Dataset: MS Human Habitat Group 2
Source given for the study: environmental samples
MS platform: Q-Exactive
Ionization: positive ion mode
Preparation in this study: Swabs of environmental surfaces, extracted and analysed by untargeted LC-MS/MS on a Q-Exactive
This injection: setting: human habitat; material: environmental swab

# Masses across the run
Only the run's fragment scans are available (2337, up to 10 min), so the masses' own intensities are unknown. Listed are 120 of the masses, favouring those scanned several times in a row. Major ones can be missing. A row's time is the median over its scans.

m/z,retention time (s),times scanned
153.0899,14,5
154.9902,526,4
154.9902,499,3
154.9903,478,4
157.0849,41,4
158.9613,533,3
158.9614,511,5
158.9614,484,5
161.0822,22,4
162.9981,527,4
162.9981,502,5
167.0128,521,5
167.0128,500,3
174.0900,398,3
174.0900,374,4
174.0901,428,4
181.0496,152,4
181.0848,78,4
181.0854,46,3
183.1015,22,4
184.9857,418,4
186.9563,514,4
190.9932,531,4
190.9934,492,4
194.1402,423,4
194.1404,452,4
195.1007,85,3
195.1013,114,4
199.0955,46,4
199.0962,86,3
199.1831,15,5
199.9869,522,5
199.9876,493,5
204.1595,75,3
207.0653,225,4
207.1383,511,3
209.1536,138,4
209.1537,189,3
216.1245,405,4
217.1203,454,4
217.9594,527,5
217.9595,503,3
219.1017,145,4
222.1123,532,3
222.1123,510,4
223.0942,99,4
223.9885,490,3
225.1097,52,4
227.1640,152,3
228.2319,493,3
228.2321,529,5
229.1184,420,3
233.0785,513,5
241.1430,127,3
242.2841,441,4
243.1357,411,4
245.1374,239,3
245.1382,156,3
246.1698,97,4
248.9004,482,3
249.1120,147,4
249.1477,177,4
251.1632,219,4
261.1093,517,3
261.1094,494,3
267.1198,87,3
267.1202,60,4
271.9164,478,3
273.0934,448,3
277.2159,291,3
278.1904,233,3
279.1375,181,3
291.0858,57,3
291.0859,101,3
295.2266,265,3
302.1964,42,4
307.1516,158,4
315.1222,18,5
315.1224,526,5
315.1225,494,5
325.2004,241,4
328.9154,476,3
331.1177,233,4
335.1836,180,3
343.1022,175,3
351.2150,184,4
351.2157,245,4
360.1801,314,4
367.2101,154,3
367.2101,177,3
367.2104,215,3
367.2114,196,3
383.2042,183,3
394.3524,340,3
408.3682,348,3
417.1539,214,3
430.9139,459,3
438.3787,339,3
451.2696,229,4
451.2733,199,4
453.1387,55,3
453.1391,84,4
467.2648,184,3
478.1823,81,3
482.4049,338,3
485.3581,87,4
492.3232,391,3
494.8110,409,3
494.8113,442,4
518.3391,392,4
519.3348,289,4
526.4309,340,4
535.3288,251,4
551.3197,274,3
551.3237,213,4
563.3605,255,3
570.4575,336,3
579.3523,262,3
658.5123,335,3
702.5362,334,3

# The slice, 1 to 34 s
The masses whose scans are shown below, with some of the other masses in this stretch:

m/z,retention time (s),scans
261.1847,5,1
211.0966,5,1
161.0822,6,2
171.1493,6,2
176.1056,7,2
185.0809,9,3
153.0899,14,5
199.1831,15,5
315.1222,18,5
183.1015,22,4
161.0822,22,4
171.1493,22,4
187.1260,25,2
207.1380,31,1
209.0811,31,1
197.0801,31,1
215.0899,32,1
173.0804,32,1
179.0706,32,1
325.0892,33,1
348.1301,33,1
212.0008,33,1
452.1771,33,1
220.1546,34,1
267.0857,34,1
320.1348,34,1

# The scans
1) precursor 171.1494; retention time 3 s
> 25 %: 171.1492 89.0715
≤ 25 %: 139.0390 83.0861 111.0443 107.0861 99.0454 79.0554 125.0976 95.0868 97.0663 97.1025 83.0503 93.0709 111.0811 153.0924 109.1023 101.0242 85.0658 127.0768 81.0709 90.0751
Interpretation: C9H19N2O+; most likely C9H18N2O as [M+H]+. No structure assigned. Estimated probability 0.90.
Ranked candidates for C9H18N2O [M+H]+: 3-Cyclohexyl-1,1-dimethylurea, CN(C)C(=O)NC1CCCCC1 0.25 | 1-Cyclohexyl-3-ethylurea, CCNC(=O)NC1CCCCC1 0.05 | other 0.70
Peaks: 171.1492 C9H19N2O+ (precursor) | 111.0811 C7H11O+ (loss of C2H8N2) | 107.0861 C8H11+ | 93.0709 C7H9+ | 89.0715 C3H9N2O+ (loss of C6H10) | 83.0861 C6H11+ (loss of C3H8N2O)

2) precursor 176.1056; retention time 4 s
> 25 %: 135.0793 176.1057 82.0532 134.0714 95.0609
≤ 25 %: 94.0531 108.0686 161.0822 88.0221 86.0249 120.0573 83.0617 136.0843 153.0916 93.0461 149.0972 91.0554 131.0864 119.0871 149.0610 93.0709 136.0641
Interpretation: Small ions: 161.0822 C8H9N4+, 134.0714 C7H8N3+.

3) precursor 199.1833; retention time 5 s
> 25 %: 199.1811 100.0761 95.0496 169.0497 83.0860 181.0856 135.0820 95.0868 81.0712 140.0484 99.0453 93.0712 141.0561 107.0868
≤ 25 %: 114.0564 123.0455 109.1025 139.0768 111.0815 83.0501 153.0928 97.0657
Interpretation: No confident match or formula.

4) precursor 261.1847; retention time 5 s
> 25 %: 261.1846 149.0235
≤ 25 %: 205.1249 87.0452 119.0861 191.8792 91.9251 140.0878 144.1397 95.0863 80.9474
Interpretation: Small ions: 119.0861 C9H11+, 95.0863 C7H11+.

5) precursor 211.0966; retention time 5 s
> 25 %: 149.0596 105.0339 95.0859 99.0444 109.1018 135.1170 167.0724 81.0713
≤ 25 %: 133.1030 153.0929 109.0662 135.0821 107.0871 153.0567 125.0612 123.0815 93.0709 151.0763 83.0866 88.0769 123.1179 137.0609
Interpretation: C11H15O4+; most likely C11H14O4 as [M+H]+. No structure assigned. This scan alone may not settle the call. Estimated probability 0.74.
Peaks: 151.0763 C9H11O2+ (loss of C2H4O2) | 149.0596 C9H9O2+ (loss of C2H6O2) | 123.1179 C9H15+ (loss of C2O4) | 109.1018 C8H13+ (loss of C3H2O4) | 105.0339 C7H5O+ (loss of C4H10O3) | 99.0444 C5H7O2+ (loss of C6H8O2) | 95.0859 C7H11+ (loss of C4H4O4) | 93.0709 C7H9+ (loss of C4H6O4) | 83.0866 C6H11+ (loss of C5H4O4)

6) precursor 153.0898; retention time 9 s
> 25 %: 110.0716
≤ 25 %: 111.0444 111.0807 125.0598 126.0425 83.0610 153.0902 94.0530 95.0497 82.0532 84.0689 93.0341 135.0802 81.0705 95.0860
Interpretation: C9H13O2+; most likely C9H12O2 as [M+H]+. No structure assigned.

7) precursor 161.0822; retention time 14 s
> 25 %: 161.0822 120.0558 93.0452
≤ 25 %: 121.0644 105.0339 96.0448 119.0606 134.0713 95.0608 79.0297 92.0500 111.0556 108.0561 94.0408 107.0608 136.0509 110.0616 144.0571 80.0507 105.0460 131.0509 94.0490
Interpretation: The ion is C8H9N4+. Estimated probability 0.97.
Peaks: 161.0822 C8H9N4+ (precursor) | 134.0713 C7H8N3+ (loss of HCN) | 121.0644 C6H7N3+• | 120.0558 C6H6N3+ (loss of C2H3N) | 119.0606 C7H7N2+ (loss of CH2N2) | 108.0561 C5H6N3+ (loss of C3H3N) | 107.0608 C6H7N2+ (loss of C2H2N2) | 95.0608 C5H7N2+ (loss of C3H2N2) | 94.0408 C4H4N3+ (loss of C4H5N) | 93.0452 C5H5N2+ (loss of C3H4N2) | 92.0500 C6H6N+ (loss of C2H3N3) | 79.0297 C4H3N2+ (loss of C4H6N2)

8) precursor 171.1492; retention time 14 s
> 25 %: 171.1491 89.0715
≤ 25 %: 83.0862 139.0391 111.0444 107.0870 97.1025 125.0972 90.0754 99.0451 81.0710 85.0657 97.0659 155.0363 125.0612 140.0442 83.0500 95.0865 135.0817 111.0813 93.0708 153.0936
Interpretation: C9H19N2O+; most likely C9H18N2O as [M+H]+. No structure assigned. Estimated probability 0.91.
Ranked candidates for C9H18N2O [M+H]+: 3-Cyclohexyl-1,1-dimethylurea, CN(C)C(=O)NC1CCCCC1 0.25 | 1-Cyclohexyl-3-ethylurea, CCNC(=O)NC1CCCCC1 0.05 | other 0.70
Peaks: 171.1491 C9H19N2O+ (precursor) | 89.0715 C3H9N2O+ (loss of C6H10) | 83.0862 C6H11+ (loss of C3H8N2O)

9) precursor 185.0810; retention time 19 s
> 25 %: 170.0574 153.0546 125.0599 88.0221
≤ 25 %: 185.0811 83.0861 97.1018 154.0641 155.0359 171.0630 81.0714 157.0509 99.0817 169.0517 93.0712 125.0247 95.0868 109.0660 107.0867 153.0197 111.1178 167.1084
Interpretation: C9H13O4+; most likely C9H12O4 as [M+H]+. No structure assigned. Estimated probability 0.98.
Peaks: 185.0811 C9H13O4+ (precursor) | 170.0574 C8H10O4+• | 153.0546 C8H9O3+ (loss of CH4O) | 125.0599 C7H9O2+ (loss of C2H4O2) | 97.1018 C7H13+ (loss of C2O4) | 83.0861 C6H11+ (loss of C3H2O4)

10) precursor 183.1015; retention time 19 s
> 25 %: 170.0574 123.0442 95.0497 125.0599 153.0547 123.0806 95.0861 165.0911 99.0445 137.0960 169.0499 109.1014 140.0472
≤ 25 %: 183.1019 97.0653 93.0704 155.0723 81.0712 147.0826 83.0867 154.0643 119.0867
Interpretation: C10H15O3+; most likely C10H14O3 as [M+H]+. No structure assigned. Estimated probability 0.85.
Peaks: 183.1019 C10H15O3+ (precursor) | 165.0911 C10H13O2+ (loss of H2O) | 153.0547 C8H9O3+ (loss of C2H6) | 140.0472 C7H8O3+• | 137.0960 C9H13O+ (loss of CH2O2) | 125.0599 C7H9O2+ (loss of C3H6O) | 123.0442 C7H7O2+ (loss of C3H8O) | 109.1014 C8H13+ (loss of C2H2O3) | 99.0445 C5H7O2+ (loss of C5H8O) | 97.0653 C6H9O+ (loss of C4H6O2) | 95.0861 C7H11+ (loss of C3H4O3) | 95.0497 C6H7O+ (loss of C4H8O2) | 93.0704 C7H9+ (loss of C3H6O3)

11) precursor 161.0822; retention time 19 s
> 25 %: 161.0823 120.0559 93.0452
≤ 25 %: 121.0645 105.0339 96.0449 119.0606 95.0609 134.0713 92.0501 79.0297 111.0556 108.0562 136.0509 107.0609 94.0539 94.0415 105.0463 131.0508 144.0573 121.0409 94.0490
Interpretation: The ion is C8H9N4+. Estimated probability 0.97.
Peaks: 161.0823 C8H9N4+ (precursor) | 134.0713 C7H8N3+ (loss of HCN) | 121.0645 C6H7N3+• | 120.0559 C6H6N3+ (loss of C2H3N) | 119.0606 C7H7N2+ (loss of CH2N2) | 108.0562 C5H6N3+ (loss of C3H3N) | 107.0609 C6H7N2+ (loss of C2H2N2) | 95.0609 C5H7N2+ (loss of C3H2N2) | 93.0452 C5H5N2+ (loss of C3H4N2) | 92.0501 C6H6N+ (loss of C2H3N3) | 79.0297 C4H3N2+ (loss of C4H6N2)

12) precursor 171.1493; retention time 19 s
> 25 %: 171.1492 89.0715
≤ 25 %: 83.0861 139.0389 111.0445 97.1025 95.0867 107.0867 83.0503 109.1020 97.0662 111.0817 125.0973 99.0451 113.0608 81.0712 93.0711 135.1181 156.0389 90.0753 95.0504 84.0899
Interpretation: C9H19N2O+; most likely C9H18N2O as [M+H]+. No structure assigned. Estimated probability 0.90.
Ranked candidates for C9H18N2O [M+H]+: 3-Cyclohexyl-1,1-dimethylurea, CN(C)C(=O)NC1CCCCC1 0.25 | 1-Cyclohexyl-3-ethylurea, CCNC(=O)NC1CCCCC1 0.05 | other 0.70
Peaks: 171.1492 C9H19N2O+ (precursor) | 89.0715 C3H9N2O+ (loss of C6H10) | 83.0861 C6H11+ (loss of C3H8N2O)

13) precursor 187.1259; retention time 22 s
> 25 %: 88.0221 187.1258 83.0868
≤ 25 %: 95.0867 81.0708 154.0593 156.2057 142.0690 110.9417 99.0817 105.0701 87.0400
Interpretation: [M+H]+ of C9H18N2S; best candidate, uncertain: 3-cyclohexyl-1,1-dimethylthiourea, CN(C)C(=S)NC1CCCCC1. Estimated probability 0.64.
Ranked candidates for C9H18N2S [M+H]+: 3-cyclohexyl-1,1-dimethylthiourea, CN(C)C(=S)NC1CCCCC1 0.64 | other 0.36
Peaks: 187.1258 C9H19N2S+ (precursor) | 142.0690 C7H12NS+ (loss of C2H7N) | 88.0221 C3H6NS+ (loss of C6H13N) | 81.0708 C6H9+ (loss of C3H10N2S)

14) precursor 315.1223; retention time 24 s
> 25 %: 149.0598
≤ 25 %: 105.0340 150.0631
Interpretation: [M+H]+ of C18H18O5; probably Diethylene glycol dibenzoate, O=C(OCCOCCOC(=O)c1ccccc1)c1ccccc1 or a near isomer. Estimated probability 0.89.
Ranked candidates for C18H18O5 [M+H]+: Diethylene glycol dibenzoate, O=C(OCCOCCOC(=O)c1ccccc1)c1ccccc1 0.42 | other 0.58
Peaks: 149.0598 C9H9O2+ (loss of C9H10O3) | 105.0340 C7H5O+

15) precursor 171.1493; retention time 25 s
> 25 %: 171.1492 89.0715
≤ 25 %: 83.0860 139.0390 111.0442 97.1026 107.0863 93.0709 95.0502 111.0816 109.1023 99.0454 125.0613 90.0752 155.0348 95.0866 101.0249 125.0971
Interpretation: C9H19N2O+; most likely C9H18N2O as [M+H]+. No structure assigned. Estimated probability 0.91.
Ranked candidates for C9H18N2O [M+H]+: 3-Cyclohexyl-1,1-dimethylurea, CN(C)C(=O)NC1CCCCC1 0.25 | 1-Cyclohexyl-3-ethylurea, CCNC(=O)NC1CCCCC1 0.05 | other 0.70
Peaks: 171.1492 C9H19N2O+ (precursor) | 89.0715 C3H9N2O+ (loss of C6H10) | 83.0860 C6H11+ (loss of C3H8N2O)

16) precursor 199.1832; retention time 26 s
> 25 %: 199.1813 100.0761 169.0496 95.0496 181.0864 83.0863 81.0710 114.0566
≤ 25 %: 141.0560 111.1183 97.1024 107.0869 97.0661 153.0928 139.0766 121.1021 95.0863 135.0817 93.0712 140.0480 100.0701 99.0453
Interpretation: Small ions: 95.0863 C7H11+, 83.0863 C6H11+.

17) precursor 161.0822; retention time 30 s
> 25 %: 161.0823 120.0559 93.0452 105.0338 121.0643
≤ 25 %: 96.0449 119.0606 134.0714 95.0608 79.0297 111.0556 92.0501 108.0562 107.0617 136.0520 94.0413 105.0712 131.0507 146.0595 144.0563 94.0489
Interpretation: The ion is C8H9N4+. Estimated probability 0.97.
Peaks: 161.0823 C8H9N4+ (precursor) | 134.0714 C7H8N3+ (loss of HCN) | 121.0643 C6H7N3+• | 120.0559 C6H6N3+ (loss of C2H3N) | 119.0606 C7H7N2+ (loss of CH2N2) | 108.0562 C5H6N3+ (loss of C3H3N) | 95.0608 C5H7N2+ (loss of C3H2N2) | 93.0452 C5H5N2+ (loss of C3H4N2) | 92.0501 C6H6N+ (loss of C2H3N3) | 79.0297 C4H3N2+ (loss of C4H6N2)

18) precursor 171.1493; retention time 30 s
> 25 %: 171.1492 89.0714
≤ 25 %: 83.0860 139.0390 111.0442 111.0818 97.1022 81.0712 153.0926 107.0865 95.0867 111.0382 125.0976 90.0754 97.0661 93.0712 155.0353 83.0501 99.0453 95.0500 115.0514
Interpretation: C9H19N2O+; most likely C9H18N2O as [M+H]+. No structure assigned. Estimated probability 0.91.
Ranked candidates for C9H18N2O [M+H]+: 3-Cyclohexyl-1,1-dimethylurea, CN(C)C(=O)NC1CCCCC1 0.25 | 1-Cyclohexyl-3-ethylurea, CCNC(=O)NC1CCCCC1 0.05 | other 0.70
Peaks: 171.1492 C9H19N2O+ (precursor) | 97.1022 C7H13+ (loss of C2H6N2O) | 89.0714 C3H9N2O+ (loss of C6H10) | 83.0860 C6H11+ (loss of C3H8N2O)

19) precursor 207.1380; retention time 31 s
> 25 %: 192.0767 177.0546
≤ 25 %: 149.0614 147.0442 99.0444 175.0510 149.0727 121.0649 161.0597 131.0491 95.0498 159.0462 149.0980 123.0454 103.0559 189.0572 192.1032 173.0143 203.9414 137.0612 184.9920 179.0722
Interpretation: Ion formula probably C13H19O2+. Some main peaks are unassigned, so the spectrum may be mixed.

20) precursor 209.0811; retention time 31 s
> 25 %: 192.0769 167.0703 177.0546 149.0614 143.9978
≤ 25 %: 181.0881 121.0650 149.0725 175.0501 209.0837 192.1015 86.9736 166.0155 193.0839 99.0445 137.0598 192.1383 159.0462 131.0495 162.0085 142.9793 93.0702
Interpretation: The ion is C11H13O4+.

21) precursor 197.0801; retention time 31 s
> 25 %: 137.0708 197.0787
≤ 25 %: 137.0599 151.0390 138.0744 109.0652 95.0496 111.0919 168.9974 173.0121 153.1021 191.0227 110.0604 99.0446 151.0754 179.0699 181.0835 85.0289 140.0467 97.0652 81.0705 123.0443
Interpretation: Ion formula probably C10H13O4+. This scan alone may not settle the call. Some main peaks are unassigned, so the spectrum may be mixed.

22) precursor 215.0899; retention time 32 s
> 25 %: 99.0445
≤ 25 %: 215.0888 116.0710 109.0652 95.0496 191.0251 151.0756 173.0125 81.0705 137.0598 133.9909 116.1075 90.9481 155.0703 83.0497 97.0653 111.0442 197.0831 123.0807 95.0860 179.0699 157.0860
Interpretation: Ion formula probably C8H16NaO5+. This spectrum alone may not be enough to confirm it. Estimated probability 0.66.
Peaks: 215.0888 C8H16NaO5+ (precursor) | 157.0860 C8H13O3+ | 155.0703 C8H11O3+ | 137.0598 C8H9O2+ | 111.0442 C6H7O2+ | 109.0652 C7H9O+ | 99.0445 C5H7O2+ | 97.0653 C6H9O+ | 95.0860 C7H11+ | 95.0496 C6H7O+ | 83.0497 C5H7O+ | 81.0705 C6H9+

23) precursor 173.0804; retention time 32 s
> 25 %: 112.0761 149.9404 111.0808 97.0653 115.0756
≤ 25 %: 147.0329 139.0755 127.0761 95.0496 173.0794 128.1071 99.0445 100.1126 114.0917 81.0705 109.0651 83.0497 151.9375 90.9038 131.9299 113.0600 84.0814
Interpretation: Neutral losses: CH2O2 to 127.0761, C2H4O2 to 113.0600, CH2O2 + H2O to 109.0651. Small ions: 127.0761 C7H11O2+, 115.0756 C6H11O2+, 113.0600 C6H9O2+, 112.0761 C6H10NO+, 111.0808 C7H11O+, 109.0651 C7H9O+, 99.0445 C5H7O2+, 97.0653 C6H9O+, 95.0496 C6H7O+, 83.0497 C5H7O+, 81.0705 C6H9+.

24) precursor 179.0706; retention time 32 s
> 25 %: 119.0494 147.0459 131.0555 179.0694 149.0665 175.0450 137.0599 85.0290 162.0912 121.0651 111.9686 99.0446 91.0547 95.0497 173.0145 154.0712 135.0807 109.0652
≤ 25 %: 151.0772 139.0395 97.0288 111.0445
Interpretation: Neutral losses: CO to 151.0772, CH4O to 147.0459, C2H2O to 137.0599, C2H4O2 to 119.0494. Small ions: 139.0395 C7H7O3+, 121.0651 C8H9O+, 111.0445 C6H7O2+, 109.0652 C7H9O+, 99.0446 C5H7O2+, 97.0288 C5H5O2+, 95.0497 C6H7O+, 91.0547 C7H7+, 85.0290 C4H5O2+. Possible markers: 91.0547 (benzyl or tropylium).

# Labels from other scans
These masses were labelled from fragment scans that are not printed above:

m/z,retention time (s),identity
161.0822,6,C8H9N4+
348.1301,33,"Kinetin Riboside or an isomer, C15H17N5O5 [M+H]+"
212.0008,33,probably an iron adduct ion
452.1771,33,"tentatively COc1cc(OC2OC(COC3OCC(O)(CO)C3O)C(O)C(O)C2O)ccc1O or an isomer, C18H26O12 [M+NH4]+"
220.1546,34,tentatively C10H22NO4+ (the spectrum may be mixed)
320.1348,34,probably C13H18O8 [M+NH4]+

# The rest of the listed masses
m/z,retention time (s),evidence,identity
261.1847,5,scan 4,unknown
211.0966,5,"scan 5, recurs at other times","probably C11H14O4 [M+H]+ (perhaps background, or a peak's tail)"
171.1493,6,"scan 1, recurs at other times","probably C9H18N2O [M+H]+ (perhaps background, or a peak's tail)"
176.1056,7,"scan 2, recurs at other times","unknown (perhaps background, or a peak's tail)"
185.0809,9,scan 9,probably C9H12O4 [M+H]+
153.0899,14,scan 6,probably C9H12O2 [M+H]+
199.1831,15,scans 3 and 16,unknown
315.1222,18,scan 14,"likely Diethylene glycol dibenzoate or an isomer, C18H18O5 [M+H]+, usually a lab contaminant"
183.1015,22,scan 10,probably C10H14O3 [M+H]+
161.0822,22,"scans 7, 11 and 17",C8H9N4+
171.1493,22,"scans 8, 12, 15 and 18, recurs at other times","probably C9H18N2O [M+H]+ (perhaps background, or a peak's tail)"
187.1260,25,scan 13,"tentatively 3-cyclohexyl-1,1-dimethylthiourea, C9H18N2S [M+H]+"
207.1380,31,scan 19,tentatively C13H19O2+ (the spectrum may be mixed)
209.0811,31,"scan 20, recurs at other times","probably C11H13O4+ (perhaps background, or a peak's tail)"
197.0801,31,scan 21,tentatively C10H13O4+ (the spectrum may be mixed)
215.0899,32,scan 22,tentatively C8H16NaO5+
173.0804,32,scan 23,unknown
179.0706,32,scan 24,unknown
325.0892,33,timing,probably [M+Na]+ of the molecule that gives 320.1348 (C13H18O8)
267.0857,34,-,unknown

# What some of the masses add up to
- At 34 s, 2 masses probably come from one molecule, C13H18O8: 320.1348 [M+NH4]+ and 325.0892 [M+Na]+.